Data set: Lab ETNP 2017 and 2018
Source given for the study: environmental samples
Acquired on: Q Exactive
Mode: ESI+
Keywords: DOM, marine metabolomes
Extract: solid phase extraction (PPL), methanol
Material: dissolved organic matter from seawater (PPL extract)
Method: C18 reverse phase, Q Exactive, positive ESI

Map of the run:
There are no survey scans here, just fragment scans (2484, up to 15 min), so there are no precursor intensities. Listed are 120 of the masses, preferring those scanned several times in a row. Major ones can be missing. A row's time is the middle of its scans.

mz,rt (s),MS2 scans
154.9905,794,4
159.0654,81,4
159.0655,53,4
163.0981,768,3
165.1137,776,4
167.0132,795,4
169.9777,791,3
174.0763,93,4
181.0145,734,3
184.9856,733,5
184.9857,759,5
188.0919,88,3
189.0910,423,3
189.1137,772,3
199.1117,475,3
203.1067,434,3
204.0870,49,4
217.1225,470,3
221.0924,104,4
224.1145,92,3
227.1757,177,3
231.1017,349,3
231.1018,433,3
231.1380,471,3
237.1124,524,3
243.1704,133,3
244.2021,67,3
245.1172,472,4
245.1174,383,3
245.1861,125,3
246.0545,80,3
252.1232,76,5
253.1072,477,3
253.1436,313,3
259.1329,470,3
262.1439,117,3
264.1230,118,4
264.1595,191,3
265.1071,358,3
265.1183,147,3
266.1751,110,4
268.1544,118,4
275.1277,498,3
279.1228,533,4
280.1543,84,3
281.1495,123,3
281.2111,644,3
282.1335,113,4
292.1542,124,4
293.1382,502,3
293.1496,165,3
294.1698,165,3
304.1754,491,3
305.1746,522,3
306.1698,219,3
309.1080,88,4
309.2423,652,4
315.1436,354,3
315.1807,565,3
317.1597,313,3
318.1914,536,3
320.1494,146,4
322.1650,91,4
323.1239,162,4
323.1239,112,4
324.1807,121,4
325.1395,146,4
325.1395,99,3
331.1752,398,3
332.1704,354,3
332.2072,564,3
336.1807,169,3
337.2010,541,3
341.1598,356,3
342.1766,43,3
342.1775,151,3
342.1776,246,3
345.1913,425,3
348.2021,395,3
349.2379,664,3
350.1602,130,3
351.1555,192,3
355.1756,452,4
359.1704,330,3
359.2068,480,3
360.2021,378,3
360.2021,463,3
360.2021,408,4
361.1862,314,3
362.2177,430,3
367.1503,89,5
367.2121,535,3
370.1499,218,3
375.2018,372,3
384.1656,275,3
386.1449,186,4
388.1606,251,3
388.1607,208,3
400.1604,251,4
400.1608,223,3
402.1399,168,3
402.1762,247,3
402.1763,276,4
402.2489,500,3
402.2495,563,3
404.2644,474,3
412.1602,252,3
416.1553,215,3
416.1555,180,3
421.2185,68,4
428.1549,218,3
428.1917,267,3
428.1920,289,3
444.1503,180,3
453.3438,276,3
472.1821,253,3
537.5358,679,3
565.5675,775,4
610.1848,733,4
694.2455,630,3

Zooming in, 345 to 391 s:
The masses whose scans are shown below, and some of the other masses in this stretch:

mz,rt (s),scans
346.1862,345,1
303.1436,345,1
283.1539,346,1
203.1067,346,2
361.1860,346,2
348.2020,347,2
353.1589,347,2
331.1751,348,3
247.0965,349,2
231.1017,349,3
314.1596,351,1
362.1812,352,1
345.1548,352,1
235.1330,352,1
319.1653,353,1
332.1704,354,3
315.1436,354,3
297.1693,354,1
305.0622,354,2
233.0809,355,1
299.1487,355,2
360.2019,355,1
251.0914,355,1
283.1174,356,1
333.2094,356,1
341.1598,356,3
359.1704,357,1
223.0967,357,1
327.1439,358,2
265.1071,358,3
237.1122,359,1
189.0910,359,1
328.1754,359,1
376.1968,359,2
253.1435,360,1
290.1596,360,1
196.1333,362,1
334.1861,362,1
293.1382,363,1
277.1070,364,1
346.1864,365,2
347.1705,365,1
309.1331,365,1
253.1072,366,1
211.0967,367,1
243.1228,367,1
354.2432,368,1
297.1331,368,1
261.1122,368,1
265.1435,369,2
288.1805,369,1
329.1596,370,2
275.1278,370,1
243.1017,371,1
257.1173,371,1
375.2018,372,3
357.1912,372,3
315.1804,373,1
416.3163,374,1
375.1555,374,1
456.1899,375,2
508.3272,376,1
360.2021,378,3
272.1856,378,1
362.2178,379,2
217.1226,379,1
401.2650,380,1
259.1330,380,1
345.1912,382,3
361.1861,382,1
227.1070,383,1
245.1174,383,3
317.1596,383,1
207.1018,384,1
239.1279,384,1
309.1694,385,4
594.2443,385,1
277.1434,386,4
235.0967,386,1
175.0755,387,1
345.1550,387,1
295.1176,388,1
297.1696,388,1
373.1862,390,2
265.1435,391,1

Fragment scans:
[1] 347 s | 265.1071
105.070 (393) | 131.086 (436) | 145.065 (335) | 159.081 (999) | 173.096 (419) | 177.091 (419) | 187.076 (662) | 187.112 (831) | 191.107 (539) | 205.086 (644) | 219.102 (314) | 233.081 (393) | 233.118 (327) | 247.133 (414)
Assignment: Ion formula C14H17O5+; adduct and structure open. (p = 0.99).
Annotated peaks:
233.081 = C13H13O4+ (loss of CH4O)
219.102 = C13H15O3+ (loss of CH2O2)
205.086 = C12H13O3+ (loss of C2H4O2)
191.107 = C12H15O2+ (loss of C2H2O3)
187.112 = C13H15O+ (loss of CH2O4)
187.076 = C12H11O2+ (loss of C2H6O3)
177.091 = C11H13O2+ (loss of C3H4O3)
173.096 = C12H13O+ (loss of C2H4O4)
159.081 = C11H11O+
145.065 = C10H9O+
131.086 = C10H11+
105.070 = C8H9+

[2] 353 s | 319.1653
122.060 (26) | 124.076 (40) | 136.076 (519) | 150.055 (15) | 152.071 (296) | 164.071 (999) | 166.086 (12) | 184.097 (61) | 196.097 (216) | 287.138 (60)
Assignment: Likely formula C17H22N2O4 ([M+H]+, ion C17H23N2O4+). (p = 0.92).
Annotated peaks:
287.138 = C16H19N2O3+ (loss of CH4O)
196.097 = C10H14NO3+
184.097 = C9H14NO3+
164.071 = C9H10NO2+
152.071 = C8H10NO2+
136.076 = C8H10NO+
124.076 = C7H10NO+

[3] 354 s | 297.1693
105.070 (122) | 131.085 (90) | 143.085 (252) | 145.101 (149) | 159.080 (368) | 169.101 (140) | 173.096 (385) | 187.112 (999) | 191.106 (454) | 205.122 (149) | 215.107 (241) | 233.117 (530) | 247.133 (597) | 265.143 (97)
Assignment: Likely formula C16H24O5 ([M+H]+, ion C16H25O5+). (p = 0.90).
Annotated peaks:
265.143 = C15H21O4+ (loss of CH4O)
247.133 = C15H19O3+
233.117 = C14H17O3+
215.107 = C14H15O2+
205.122 = C13H17O2+ (loss of C3H8O3)
191.106 = C12H15O2+
187.112 = C13H15O+
169.101 = C13H13+
159.080 = C11H11O+
145.101 = C11H13+
143.085 = C11H11+
131.085 = C10H11+
105.070 = C8H9+

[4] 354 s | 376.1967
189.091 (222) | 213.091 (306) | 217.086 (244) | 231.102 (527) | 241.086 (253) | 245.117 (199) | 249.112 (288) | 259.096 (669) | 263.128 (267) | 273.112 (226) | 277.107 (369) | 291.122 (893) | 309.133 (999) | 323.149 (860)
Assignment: Likely formula C17H26O8 ([M+NH4]+, ion C17H30NO8+). (p = 0.98).
Annotated peaks:
323.149 = C17H23O6+ (loss of 2 H2O + NH3)
309.133 = C16H21O6+
291.122 = C16H19O5+
277.107 = C15H17O5+
273.112 = C16H17O4+
263.128 = C15H19O4+
259.096 = C15H15O4+
249.112 = C14H17O4+
245.117 = C15H17O3+
231.102 = C14H15O3+
213.091 = C14H13O2+
189.091 = C12H13O2+

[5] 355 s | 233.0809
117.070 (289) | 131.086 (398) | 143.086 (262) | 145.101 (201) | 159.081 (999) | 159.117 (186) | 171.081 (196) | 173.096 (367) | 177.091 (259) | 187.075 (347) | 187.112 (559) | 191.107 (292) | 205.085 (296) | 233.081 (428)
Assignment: Ion formula C13H13O4+; adduct and structure open. (p = 0.99).
Annotated peaks:
233.081 = precursor
187.075 = C12H11O2+ (loss of CH2O2)
177.091 = C11H13O2+ (loss of C2O2)
171.081 = C12H11O+ (loss of CH2O3)
159.081 = C11H11O+ (loss of C2H2O3)
145.101 = C11H13+ (loss of C2O4)
143.086 = C11H11+ (loss of C2H2O4)
131.086 = C10H11+
117.070 = C9H9+

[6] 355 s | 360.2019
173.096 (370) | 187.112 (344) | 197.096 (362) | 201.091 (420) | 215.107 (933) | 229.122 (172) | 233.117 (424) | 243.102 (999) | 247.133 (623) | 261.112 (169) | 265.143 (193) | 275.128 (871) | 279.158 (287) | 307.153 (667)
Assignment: Likely formula C17H26O7 ([M+NH4]+, ion C17H30NO7+). (p = 0.97).
Annotated peaks:
307.153 = C17H23O5+ (loss of 2 H2O + NH3)
279.158 = C16H23O4+
275.128 = C16H19O4+
265.143 = C15H21O4+
261.112 = C15H17O4+
247.133 = C15H19O3+
243.102 = C15H15O3+
233.117 = C14H17O3+
229.122 = C15H17O2+
215.107 = C14H15O2+
197.096 = C14H13O+
187.112 = C13H15O+
173.096 = C12H13O+

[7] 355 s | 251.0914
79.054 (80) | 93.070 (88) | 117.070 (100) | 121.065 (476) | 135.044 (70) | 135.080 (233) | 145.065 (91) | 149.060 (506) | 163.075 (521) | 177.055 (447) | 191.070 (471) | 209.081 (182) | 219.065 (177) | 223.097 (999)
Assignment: Ion formula C13H15O5+; adduct and structure open. (p = 1.00).
Annotated peaks:
223.097 = C12H15O4+ (loss of CO)
219.065 = C12H11O4+ (loss of CH4O)
209.081 = C11H13O4+ (loss of C2H2O)
191.070 = C11H11O3+ (loss of C2H4O2)
177.055 = C10H9O3+ (loss of C3H6O2)
163.075 = C10H11O2+ (loss of C3H4O3)
149.060 = C9H9O2+
145.065 = C10H9O+
135.080 = C9H11O+
135.044 = C8H7O2+
121.065 = C8H9O+
117.070 = C9H9+
93.070 = C7H9+
79.054 = C6H7+

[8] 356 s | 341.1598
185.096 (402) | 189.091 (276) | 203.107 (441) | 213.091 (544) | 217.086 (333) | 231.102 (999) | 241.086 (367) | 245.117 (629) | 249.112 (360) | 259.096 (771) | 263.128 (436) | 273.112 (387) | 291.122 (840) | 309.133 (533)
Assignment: Appears at about the same time as scan 4, and together they fit one molecule, C17H26O8, as [M+NH4]+ there and [M+H-H2O]+ here. So this ion is probably C17H25O7+.
Annotated peaks:
309.133 = C16H21O6+ (loss of CH4O)
291.122 = C16H19O5+
273.112 = C16H17O4+
263.128 = C15H19O4+ (loss of C2H6O3)
259.096 = C15H15O4+
249.112 = C14H17O4+ (loss of C3H8O3)
245.117 = C15H17O3+
241.086 = C15H13O3+
231.102 = C14H15O3+
213.091 = C14H13O2+
203.107 = C13H15O2+
189.091 = C12H13O2+
185.096 = C13H13O+

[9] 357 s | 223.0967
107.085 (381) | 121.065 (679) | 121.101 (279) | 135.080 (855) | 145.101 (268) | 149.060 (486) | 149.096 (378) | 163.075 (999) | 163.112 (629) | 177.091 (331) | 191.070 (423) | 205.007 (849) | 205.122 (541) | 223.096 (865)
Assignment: Ion formula C12H15O4+; adduct and structure open. (p = 1.00).
Annotated peaks:
223.096 = precursor
191.070 = C11H11O3+ (loss of CH4O)
177.091 = C11H13O2+ (loss of CH2O2)
163.075 = C10H11O2+ (loss of C2H4O2)
149.096 = C10H13O+ (loss of C2H2O3)
149.060 = C9H9O2+ (loss of C3H6O2)
145.101 = C11H13+ (loss of CH2O4)
135.080 = C9H11O+ (loss of C3H4O3)
121.101 = C9H13+
121.065 = C8H9O+
107.085 = C8H11+

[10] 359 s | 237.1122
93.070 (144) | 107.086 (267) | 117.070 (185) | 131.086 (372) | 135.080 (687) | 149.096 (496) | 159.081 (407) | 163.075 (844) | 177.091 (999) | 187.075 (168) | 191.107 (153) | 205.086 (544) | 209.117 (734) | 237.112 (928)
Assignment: Ion formula C13H17O4+; adduct and structure open. (p = 1.00).
Annotated peaks:
237.112 = precursor
209.117 = C12H17O3+ (loss of CO)
205.086 = C12H13O3+ (loss of CH4O)
191.107 = C12H15O2+ (loss of CH2O2)
187.075 = C12H11O2+
177.091 = C11H13O2+ (loss of C2H4O2)
163.075 = C10H11O2+ (loss of C3H6O2)
159.081 = C11H11O+ (loss of C2H6O3)
149.096 = C10H13O+ (loss of C3H4O3)
135.080 = C9H11O+
131.086 = C10H11+
117.070 = C9H9+
107.086 = C8H11+
93.070 = C7H9+

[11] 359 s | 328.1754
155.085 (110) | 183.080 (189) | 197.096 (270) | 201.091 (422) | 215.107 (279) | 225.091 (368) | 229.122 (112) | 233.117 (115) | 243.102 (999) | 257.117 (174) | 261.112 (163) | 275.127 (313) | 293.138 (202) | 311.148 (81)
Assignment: Likely formula C16H22O6 ([M+NH4]+, ion C16H26NO6+). (p = 1.00). Class: Prenol lipids.
Annotated peaks:
311.148 = C16H23O6+ (loss of NH3)
293.138 = C16H21O5+ (loss of H2O + NH3)
275.127 = C16H19O4+ (loss of 2 H2O + NH3)
261.112 = C15H17O4+
257.117 = C16H17O3+
243.102 = C15H15O3+
233.117 = C14H17O3+
229.122 = C15H17O2+
225.091 = C15H13O2+
215.107 = C14H15O2+
201.091 = C13H13O2+
197.096 = C14H13O+
183.080 = C13H11O+
155.085 = C12H11+

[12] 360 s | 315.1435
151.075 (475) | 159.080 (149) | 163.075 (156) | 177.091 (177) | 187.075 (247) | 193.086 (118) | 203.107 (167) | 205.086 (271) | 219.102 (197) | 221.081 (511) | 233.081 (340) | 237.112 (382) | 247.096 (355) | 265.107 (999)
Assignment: Likely formula C15H22O7 ([M+H]+, ion C15H23O7+). (p = 0.96).
Annotated peaks:
265.107 = C14H17O5+
247.096 = C14H15O4+
237.112 = C13H17O4+ (loss of C2H6O3)
233.081 = C13H13O4+
221.081 = C12H13O4+
219.102 = C13H15O3+
205.086 = C12H13O3+
203.107 = C13H15O2+
193.086 = C11H13O3+
187.075 = C12H11O2+
177.091 = C11H13O2+
163.075 = C10H11O2+
159.080 = C11H11O+
151.075 = C9H11O2+

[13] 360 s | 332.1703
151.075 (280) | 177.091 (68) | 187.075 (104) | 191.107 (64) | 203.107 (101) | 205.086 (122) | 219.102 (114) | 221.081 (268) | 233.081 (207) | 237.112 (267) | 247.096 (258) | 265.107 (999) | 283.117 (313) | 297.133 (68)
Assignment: Comes out with scan 12, and together they fit one molecule, C15H22O7, as [M+H]+ there and [M+NH4]+ here. So this ion is probably C15H26NO7+.
Annotated peaks:
297.133 = C15H21O6+ (loss of H2O + NH3)
283.117 = C14H19O6+
265.107 = C14H17O5+
247.096 = C14H15O4+
237.112 = C13H17O4+
233.081 = C13H13O4+
221.081 = C12H13O4+
219.102 = C13H15O3+
205.086 = C12H13O3+
203.107 = C13H15O2+
191.107 = C12H15O2+
187.075 = C12H11O2+
177.091 = C11H13O2+
151.075 = C9H11O2+

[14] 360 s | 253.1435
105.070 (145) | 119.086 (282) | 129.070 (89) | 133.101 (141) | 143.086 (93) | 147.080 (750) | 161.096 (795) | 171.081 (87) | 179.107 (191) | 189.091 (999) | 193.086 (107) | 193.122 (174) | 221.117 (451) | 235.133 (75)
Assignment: Ion formula C14H21O4+; adduct and structure open. (p = 1.00).
Annotated peaks:
235.133 = C14H19O3+ (loss of H2O)
221.117 = C13H17O3+ (loss of CH4O)
193.122 = C12H17O2+ (loss of C2H4O2)
193.086 = C11H13O3+ (loss of C3H8O)
189.091 = C12H13O2+
179.107 = C11H15O2+ (loss of C3H6O2)
171.081 = C12H11O+
161.096 = C11H13O+ (loss of C3H8O3)
147.080 = C10H11O+
143.086 = C11H11+
133.101 = C10H13+
129.070 = C10H9+
119.086 = C9H11+
105.070 = C8H9+

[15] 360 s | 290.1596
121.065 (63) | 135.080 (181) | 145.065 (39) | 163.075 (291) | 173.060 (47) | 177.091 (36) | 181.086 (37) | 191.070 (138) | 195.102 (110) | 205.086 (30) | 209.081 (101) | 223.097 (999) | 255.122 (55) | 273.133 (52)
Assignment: Likely formula C13H20O6 ([M+NH4]+, ion C13H24NO6+). (p = 0.95).
Annotated peaks:
273.133 = C13H21O6+ (loss of NH3)
255.122 = C13H19O5+ (loss of H2O + NH3)
223.097 = C12H15O4+
209.081 = C11H13O4+
195.102 = C11H15O3+
191.070 = C11H11O3+
173.060 = C11H9O2+
163.075 = C10H11O2+
135.080 = C9H11O+
121.065 = C8H9O+

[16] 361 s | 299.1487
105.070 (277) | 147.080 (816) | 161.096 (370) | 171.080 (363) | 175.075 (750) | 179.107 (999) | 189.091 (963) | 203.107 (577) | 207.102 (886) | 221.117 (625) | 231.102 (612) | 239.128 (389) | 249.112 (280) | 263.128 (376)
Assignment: Ion formula C15H23O6+; adduct and structure open. (p = 1.00).
Annotated peaks:
263.128 = C15H19O4+ (loss of 2 H2O)
249.112 = C14H17O4+
239.128 = C13H19O4+ (loss of C2H4O2)
231.102 = C14H15O3+
221.117 = C13H17O3+ (loss of C2H6O3)
207.102 = C12H15O3+ (loss of C3H8O3)
203.107 = C13H15O2+
189.091 = C12H13O2+
179.107 = C11H15O2+
171.080 = C12H11O+
161.096 = C11H13O+
147.080 = C10H11O+
105.070 = C8H9+

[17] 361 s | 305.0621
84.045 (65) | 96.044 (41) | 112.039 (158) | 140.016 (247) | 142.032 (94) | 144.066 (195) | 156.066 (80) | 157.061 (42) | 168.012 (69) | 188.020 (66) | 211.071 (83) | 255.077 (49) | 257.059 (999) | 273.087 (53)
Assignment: Ion formula C11H17N2O4S2+; adduct and structure open. (p = 0.91).
Annotated peaks:
257.059 = C10H13N2O4S+ (loss of CH4S)
211.071 = C9H11N2O4+ (loss of C2H6S2)
188.020 = C7H10NOS2+
168.012 = C7H6NO2S+
157.061 = C6H9N2O3+
156.066 = C7H10NO3+
144.066 = C6H10NO3+
142.032 = C6H8NOS+
140.016 = C6H6NOS+
112.039 = C5H6NO2+
96.044 = C5H6NO+
84.045 = C4H6NO+

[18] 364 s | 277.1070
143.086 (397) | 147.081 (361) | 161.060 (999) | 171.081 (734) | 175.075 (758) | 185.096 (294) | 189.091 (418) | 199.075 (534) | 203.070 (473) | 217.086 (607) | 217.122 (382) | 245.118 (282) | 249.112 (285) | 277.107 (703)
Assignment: Ion formula C15H17O5+; adduct and structure open. (p = 1.00).
Annotated peaks:
277.107 = precursor
249.112 = C14H17O4+ (loss of CO)
217.086 = C13H13O3+ (loss of C2H4O2)
203.070 = C12H11O3+ (loss of C3H6O2)
199.075 = C13H11O2+ (loss of C2H6O3)
189.091 = C12H13O2+ (loss of C3H4O3)
185.096 = C13H13O+ (loss of C2H4O4)
175.075 = C11H11O2+
171.081 = C12H11O+
161.060 = C10H9O2+
147.081 = C10H11O+
143.086 = C11H11+

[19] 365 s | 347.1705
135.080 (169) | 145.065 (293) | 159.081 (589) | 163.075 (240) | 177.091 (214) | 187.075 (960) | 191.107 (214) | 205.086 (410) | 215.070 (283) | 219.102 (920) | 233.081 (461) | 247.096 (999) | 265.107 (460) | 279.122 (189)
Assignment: Likely formula C16H26O8 ([M+H]+, ion C16H27O8+). (p = 0.98).
Annotated peaks:
279.122 = C15H19O5+
265.107 = C14H17O5+
247.096 = C14H15O4+
233.081 = C13H13O4+
219.102 = C13H15O3+
215.070 = C13H11O3+
187.075 = C12H11O2+
177.091 = C11H13O2+
163.075 = C10H11O2+
159.081 = C11H11O+
145.065 = C10H9O+
135.080 = C9H11O+

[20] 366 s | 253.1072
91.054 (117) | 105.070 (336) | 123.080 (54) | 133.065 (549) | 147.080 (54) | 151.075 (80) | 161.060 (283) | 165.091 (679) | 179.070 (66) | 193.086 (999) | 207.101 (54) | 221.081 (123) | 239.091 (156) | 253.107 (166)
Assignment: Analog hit: Papyracillic acid A | C=C1C(C)C(C)(O)OC12OC(=O)C=C2OC | [M+H]+ | delta +26.0157 | +C2H2. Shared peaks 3, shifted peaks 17. So [M+H]+ of C13H16O5. The formula is firmer than the structure.
Annotated peaks:
253.107 = precursor
207.101 = C12H15O3+ (loss of CH2O2)
193.086 = C11H13O3+ (loss of C2H4O2)
179.070 = C10H11O3+ (loss of C3H6O2)
165.091 = C10H13O2+ (loss of C3H4O3)
161.060 = C10H9O2+ (loss of C3H8O3)
151.075 = C9H11O2+
147.080 = C10H11O+
133.065 = C9H9O+
123.080 = C8H11O+
105.070 = C8H9+
91.054 = C7H7+

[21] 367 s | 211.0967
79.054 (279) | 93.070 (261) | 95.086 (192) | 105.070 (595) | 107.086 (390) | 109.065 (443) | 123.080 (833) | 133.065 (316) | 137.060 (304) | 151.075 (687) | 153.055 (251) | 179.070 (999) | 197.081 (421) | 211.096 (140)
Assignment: Level 3: related to the [M+H-H2O]+ ion of Genipin, COC(=O)C1=COC(O)C2C(CO)=CCC12, with +H2 (+2.0157 Da). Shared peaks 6, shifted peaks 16. That gives C11H15O4+. Treat the relationship as a lead only.
Annotated peaks:
211.096 = precursor
197.081 = C10H13O4+ (loss of CH2)
179.070 = C10H11O3+ (loss of CH4O)
151.075 = C9H11O2+ (loss of C2H4O2)
133.065 = C9H9O+ (loss of C2H6O3)
123.080 = C8H11O+ (loss of C3H4O3)
109.065 = C7H9O+
107.086 = C8H11+
105.070 = C8H9+
95.086 = C7H11+
93.070 = C7H9+
79.054 = C6H7+

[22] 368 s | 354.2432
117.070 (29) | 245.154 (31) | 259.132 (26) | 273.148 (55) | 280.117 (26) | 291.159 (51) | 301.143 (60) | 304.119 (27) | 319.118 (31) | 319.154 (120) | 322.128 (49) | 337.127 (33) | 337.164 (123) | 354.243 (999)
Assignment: Fragments with one fitting formula: 117.070 C9H9+.

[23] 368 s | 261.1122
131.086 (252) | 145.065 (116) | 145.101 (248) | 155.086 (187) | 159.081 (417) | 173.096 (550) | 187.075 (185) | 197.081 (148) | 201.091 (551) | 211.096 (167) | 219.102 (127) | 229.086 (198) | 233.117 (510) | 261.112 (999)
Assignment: Ion formula C15H17O4+; adduct and structure open. (p = 1.00).
Annotated peaks:
261.112 = precursor
233.117 = C14H17O3+ (loss of CO)
229.086 = C14H13O3+ (loss of CH4O)
219.102 = C13H15O3+ (loss of C2H2O)
211.096 = C11H15O4+ (loss of C4H2)
201.091 = C13H13O2+ (loss of C2H4O2)
197.081 = C10H13O4+ (loss of C5H4)
187.075 = C12H11O2+ (loss of C3H6O2)
173.096 = C12H13O+ (loss of C3H4O3)
159.081 = C11H11O+
155.086 = C12H11+
145.101 = C11H13+
145.065 = C10H9O+
131.086 = C10H11+

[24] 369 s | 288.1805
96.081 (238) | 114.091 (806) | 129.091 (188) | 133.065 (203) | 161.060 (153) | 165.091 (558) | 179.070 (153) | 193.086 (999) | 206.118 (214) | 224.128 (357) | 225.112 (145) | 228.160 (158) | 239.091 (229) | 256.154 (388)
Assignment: Tentative formulas, best first: C14H26NO5+ 0.26. Mass differences fit CH4O to 256.154, C2H4O2 to 228.160. Fragments with one fitting formula: 129.091 C7H13O2+, 114.091 C6H12NO+, 96.081 C6H10N+.

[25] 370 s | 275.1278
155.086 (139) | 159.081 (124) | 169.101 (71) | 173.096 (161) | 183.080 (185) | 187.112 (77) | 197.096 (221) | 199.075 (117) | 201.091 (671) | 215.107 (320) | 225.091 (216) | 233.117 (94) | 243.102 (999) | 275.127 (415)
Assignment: Ion formula C16H19O4+; adduct and structure open. (p = 1.00).
Annotated peaks:
275.127 = precursor
243.102 = C15H15O3+ (loss of CH4O)
233.117 = C14H17O3+ (loss of C2H2O)
225.091 = C15H13O2+
215.107 = C14H15O2+ (loss of C2H4O2)
201.091 = C13H13O2+ (loss of C3H6O2)
199.075 = C13H11O2+ (loss of C3H8O2)
197.096 = C14H13O+ (loss of C2H6O3)
187.112 = C13H15O+ (loss of C3H4O3)
183.080 = C13H11O+ (loss of C3H8O3)
173.096 = C12H13O+
169.101 = C13H13+
159.081 = C11H11O+
155.086 = C12H11+

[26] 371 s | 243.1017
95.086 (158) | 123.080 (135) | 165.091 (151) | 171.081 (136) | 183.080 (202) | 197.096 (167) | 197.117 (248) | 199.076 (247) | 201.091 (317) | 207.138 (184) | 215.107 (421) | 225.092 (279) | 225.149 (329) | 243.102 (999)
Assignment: Ion formula C15H15O3+; adduct and structure open. (p = 0.99).
Annotated peaks:
243.102 = precursor
225.092 = C15H13O2+ (loss of H2O)
215.107 = C14H15O2+ (loss of CO)
201.091 = C13H13O2+ (loss of C2H2O)
199.076 = C13H11O2+ (loss of C2H4O)
197.096 = C14H13O+ (loss of CH2O2)
183.080 = C13H11O+ (loss of C2H4O2)
171.081 = C12H11O+ (loss of C3H4O2)
123.080 = C8H11O+
95.086 = C7H11+

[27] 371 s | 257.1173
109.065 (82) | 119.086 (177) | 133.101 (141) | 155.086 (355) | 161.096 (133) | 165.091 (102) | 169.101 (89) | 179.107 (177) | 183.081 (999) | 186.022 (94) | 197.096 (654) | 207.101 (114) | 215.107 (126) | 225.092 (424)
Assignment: Ion formula C16H17O3+; adduct and structure open. (p = 1.00).
Annotated peaks:
225.092 = C15H13O2+ (loss of CH4O)
215.107 = C14H15O2+ (loss of C2H2O)
207.101 = C12H15O3+ (loss of C4H2)
197.096 = C14H13O+ (loss of C2H4O2)
183.081 = C13H11O+ (loss of C3H6O2)
169.101 = C13H13+ (loss of C3H4O3)
165.091 = C10H13O2+ (loss of C6H4O)
161.096 = C11H13O+ (loss of C5H4O2)
155.086 = C12H11+
133.101 = C10H13+
119.086 = C9H11+
109.065 = C7H9O+

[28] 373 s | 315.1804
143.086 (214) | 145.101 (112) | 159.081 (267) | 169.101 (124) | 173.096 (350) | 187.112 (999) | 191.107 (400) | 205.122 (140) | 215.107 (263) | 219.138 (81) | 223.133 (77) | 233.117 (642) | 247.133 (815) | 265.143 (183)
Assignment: Ion formula C16H27O6+; adduct and structure open. (p = 0.99).
Annotated peaks:
265.143 = C15H21O4+
247.133 = C15H19O3+
233.117 = C14H17O3+
223.133 = C13H19O3+ (loss of C3H8O3)
219.138 = C14H19O2+
215.107 = C14H15O2+
205.122 = C13H17O2+
187.112 = C13H15O+
173.096 = C12H13O+
169.101 = C13H13+
159.081 = C11H11O+
145.101 = C11H13+
143.086 = C11H11+

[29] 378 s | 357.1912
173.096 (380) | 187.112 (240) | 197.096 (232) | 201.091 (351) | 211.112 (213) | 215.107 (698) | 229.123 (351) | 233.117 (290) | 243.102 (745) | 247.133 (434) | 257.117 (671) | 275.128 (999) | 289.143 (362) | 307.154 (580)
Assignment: Likely formula C18H28O7 ([M+H]+, ion C18H29O7+). (p = 0.85).
Annotated peaks:
307.154 = C17H23O5+
289.143 = C17H21O4+
275.128 = C16H19O4+
257.117 = C16H17O3+
247.133 = C15H19O3+
243.102 = C15H15O3+
229.123 = C15H17O2+
211.112 = C15H15O+
187.112 = C13H15O+
173.096 = C12H13O+

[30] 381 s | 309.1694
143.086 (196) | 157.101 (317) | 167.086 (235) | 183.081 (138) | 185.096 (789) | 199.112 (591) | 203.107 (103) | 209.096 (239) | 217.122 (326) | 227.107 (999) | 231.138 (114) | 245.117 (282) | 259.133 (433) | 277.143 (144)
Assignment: Likely formula C17H24O5 ([M+H]+, ion C17H25O5+). (p = 0.78).
Annotated peaks:
277.143 = C16H21O4+ (loss of CH4O)
259.133 = C16H19O3+
245.117 = C15H17O3+
231.138 = C15H19O2+ (loss of C2H6O3)
227.107 = C15H15O2+
217.122 = C14H17O2+ (loss of C3H8O3)
209.096 = C15H13O+
203.107 = C13H15O2+
199.112 = C14H15O+
167.086 = C13H11+
157.101 = C12H13+
143.086 = C11H11+

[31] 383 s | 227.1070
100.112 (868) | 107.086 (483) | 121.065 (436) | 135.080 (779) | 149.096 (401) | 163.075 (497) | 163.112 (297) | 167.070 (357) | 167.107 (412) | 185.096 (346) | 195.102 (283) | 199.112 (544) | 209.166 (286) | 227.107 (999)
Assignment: Best ion formula, uncertain: C15H15O2+. (p = 0.89).
Annotated peaks:
227.107 = precursor
199.112 = C14H15O+ (loss of CO)
185.096 = C13H13O+ (loss of C2H2O)
163.075 = C10H11O2+ (loss of C5H4)
135.080 = C9H11O+ (loss of C6H4O)
121.065 = C8H9O+
107.086 = C8H11+

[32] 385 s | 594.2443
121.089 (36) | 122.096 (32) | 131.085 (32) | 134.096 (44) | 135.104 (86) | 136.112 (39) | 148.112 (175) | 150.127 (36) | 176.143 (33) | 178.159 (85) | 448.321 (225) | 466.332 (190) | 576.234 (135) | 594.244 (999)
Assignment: Mass differences fit H2O to 576.234. Fragments with one fitting formula: 150.127 C10H16N+, 148.112 C10H14N+, 136.112 C9H14N+, 134.096 C9H12N+, 131.085 C10H11+, 122.096 C8H12N+.

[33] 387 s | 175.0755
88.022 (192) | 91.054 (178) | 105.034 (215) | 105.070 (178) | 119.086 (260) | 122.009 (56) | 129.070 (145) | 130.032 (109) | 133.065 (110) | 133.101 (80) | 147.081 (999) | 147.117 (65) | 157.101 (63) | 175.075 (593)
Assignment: Ion formula C11H11O2+; adduct and structure open. (p = 1.00).
Annotated peaks:
175.075 = precursor
147.081 = C10H11O+ (loss of CO)
133.065 = C9H9O+ (loss of C2H2O)
129.070 = C10H9+ (loss of CH2O2)
119.086 = C9H11+ (loss of C2O2)
105.070 = C8H9+ (loss of C3H2O2)
105.034 = C7H5O+ (loss of C4H6O)
91.054 = C7H7+ (loss of C4H4O2)

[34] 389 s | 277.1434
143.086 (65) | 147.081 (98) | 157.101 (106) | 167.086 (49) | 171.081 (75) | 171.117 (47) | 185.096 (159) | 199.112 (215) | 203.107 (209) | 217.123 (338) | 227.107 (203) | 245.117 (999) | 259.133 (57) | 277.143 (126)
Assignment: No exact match. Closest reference: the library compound, CC1C(=O)OC2C3=C(CO)C(=O)C=CC3(C)CCC12 ([M+H]+ 263.1278), shifted by +14.0157 (+CH2). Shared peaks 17, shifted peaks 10. Likely C16H20O4, observed as [M+H]+. The link is tentative.
Annotated peaks:
277.143 = precursor
259.133 = C16H19O3+ (loss of H2O)
245.117 = C15H17O3+ (loss of CH4O)
227.107 = C15H15O2+
217.123 = C14H17O2+ (loss of C2H4O2)
203.107 = C13H15O2+ (loss of C3H6O2)
199.112 = C14H15O+ (loss of C2H6O3)
185.096 = C13H13O+ (loss of C3H8O3)
171.117 = C13H15+
171.081 = C12H11O+
157.101 = C12H13+
147.081 = C10H11O+
143.086 = C11H11+

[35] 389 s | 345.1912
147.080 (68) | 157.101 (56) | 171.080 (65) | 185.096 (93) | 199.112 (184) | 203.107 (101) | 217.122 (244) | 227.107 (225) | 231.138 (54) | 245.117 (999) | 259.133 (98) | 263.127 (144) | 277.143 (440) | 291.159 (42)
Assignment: Likely formula C17H28O7 ([M+H]+, ion C17H29O7+). (p = 0.99).
Annotated peaks:
291.159 = C17H23O4+ (loss of 3 H2O)
277.143 = C16H21O4+
263.127 = C15H19O4+
259.133 = C16H19O3+
245.117 = C15H17O3+
231.138 = C15H19O2+
227.107 = C15H15O2+
217.122 = C14H17O2+
199.112 = C14H15O+
185.096 = C13H13O+
171.080 = C12H11O+
157.101 = C12H13+
147.080 = C10H11O+

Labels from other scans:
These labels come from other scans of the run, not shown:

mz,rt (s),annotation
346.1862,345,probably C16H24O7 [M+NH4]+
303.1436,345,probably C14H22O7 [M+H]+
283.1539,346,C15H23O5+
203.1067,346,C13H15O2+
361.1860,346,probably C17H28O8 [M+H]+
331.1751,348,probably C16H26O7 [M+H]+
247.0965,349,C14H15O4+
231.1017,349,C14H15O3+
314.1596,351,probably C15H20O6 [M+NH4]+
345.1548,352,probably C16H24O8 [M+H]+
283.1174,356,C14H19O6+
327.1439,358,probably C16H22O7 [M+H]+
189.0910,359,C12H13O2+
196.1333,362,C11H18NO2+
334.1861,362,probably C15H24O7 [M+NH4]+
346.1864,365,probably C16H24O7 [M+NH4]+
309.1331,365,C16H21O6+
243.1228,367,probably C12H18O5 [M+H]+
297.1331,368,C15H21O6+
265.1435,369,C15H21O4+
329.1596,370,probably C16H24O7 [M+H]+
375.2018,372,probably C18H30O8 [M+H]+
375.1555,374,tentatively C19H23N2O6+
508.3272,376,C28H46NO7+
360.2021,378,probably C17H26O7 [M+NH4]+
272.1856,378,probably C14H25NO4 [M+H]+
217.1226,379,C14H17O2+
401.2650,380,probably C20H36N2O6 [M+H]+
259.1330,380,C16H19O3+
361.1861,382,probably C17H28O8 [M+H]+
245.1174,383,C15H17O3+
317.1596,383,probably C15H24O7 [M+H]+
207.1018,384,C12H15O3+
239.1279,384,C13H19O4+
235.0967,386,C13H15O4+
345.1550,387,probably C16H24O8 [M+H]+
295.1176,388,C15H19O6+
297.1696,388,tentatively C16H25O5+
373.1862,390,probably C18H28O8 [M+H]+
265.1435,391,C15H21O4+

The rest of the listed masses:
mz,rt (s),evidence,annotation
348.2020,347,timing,probably [M+NH4]+ of the molecule that gives 331.1751 (C16H26O7)
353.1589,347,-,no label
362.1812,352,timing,probably [M+NH4]+ of the molecule that gives 345.1548 (C16H24O8)
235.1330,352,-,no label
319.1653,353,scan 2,probably C17H22N2O4 [M+H]+
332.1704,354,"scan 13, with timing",probably [M+NH4]+ of the molecule that gives 315.1436 (C15H22O7)
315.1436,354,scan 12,probably C15H22O7 [M+H]+
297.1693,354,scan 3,probably C16H24O5 [M+H]+
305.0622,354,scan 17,C11H17N2O4S2+
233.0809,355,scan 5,C13H13O4+
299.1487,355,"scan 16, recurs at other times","C15H23O6+ (perhaps background, or a peak's tail)"
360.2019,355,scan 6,probably C17H26O7 [M+NH4]+
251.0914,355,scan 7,C13H15O5+
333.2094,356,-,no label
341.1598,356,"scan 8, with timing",probably [M+H-H2O]+ of the molecule that gives 376.1968 (C17H26O8)
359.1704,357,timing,probably [M+H]+ of the molecule that gives 376.1968 (C17H26O8)
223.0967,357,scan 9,C12H15O4+
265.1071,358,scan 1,C14H17O5+
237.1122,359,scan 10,C13H17O4+
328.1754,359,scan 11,probably C16H22O6 [M+NH4]+
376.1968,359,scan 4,probably C17H26O8 [M+NH4]+
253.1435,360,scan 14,C14H21O4+
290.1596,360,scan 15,probably C13H20O6 [M+NH4]+
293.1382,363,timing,probably [M+H-H2O]+ of the molecule that gives 328.1754 (C16H22O6)
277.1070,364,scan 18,C15H17O5+
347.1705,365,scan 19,probably C16H26O8 [M+H]+
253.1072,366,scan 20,probably C13H16O5 [M+H]+
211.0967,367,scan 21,C11H15O4+
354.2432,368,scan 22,no label
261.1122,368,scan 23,C15H17O4+
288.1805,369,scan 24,no label
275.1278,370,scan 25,C16H19O4+
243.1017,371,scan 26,C15H15O3+
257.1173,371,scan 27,C16H17O3+
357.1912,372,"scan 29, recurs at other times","probably C18H28O7 [M+H]+ (perhaps background, or a peak's tail)"
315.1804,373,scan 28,C16H27O6+
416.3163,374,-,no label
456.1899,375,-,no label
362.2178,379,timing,probably [M+NH4]+ of the molecule that gives 345.1912 (C17H28O7)
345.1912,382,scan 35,probably C17H28O7 [M+H]+
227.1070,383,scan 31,tentatively C15H15O2+
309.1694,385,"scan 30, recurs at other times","probably C17H24O5 [M+H]+ (perhaps background, or a peak's tail)"
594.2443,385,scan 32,no label
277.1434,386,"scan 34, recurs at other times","probably C16H20O4 [M+H]+ (perhaps background, or a peak's tail)"
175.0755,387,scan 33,C11H11O2+

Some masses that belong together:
- At 348 s, 2 masses probably come from one molecule, C16H26O7: 331.1751 [M+H]+ and 348.2020 [M+NH4]+.
- At 352 s, 2 masses probably come from one molecule, C16H24O8: 345.1548 [M+H]+ and 362.1812 [M+NH4]+.
- At 354 s, 2 masses probably come from one molecule, C15H22O7: 315.1436 [M+H]+ and 332.1704 [M+NH4]+.
- At 359 s, 2 masses probably come from one molecule, C16H22O6: 328.1754 [M+NH4]+ and 293.1382 [M+H-H2O]+.
- At 359 s, 3 masses probably come from one molecule, C17H26O8: 376.1968 [M+NH4]+, 359.1704 [M+H]+ and 341.1598 [M+H-H2O]+.
- At 382 s, 2 masses probably come from one molecule, C17H28O7: 345.1912 [M+H]+ and 362.2178 [M+NH4]+.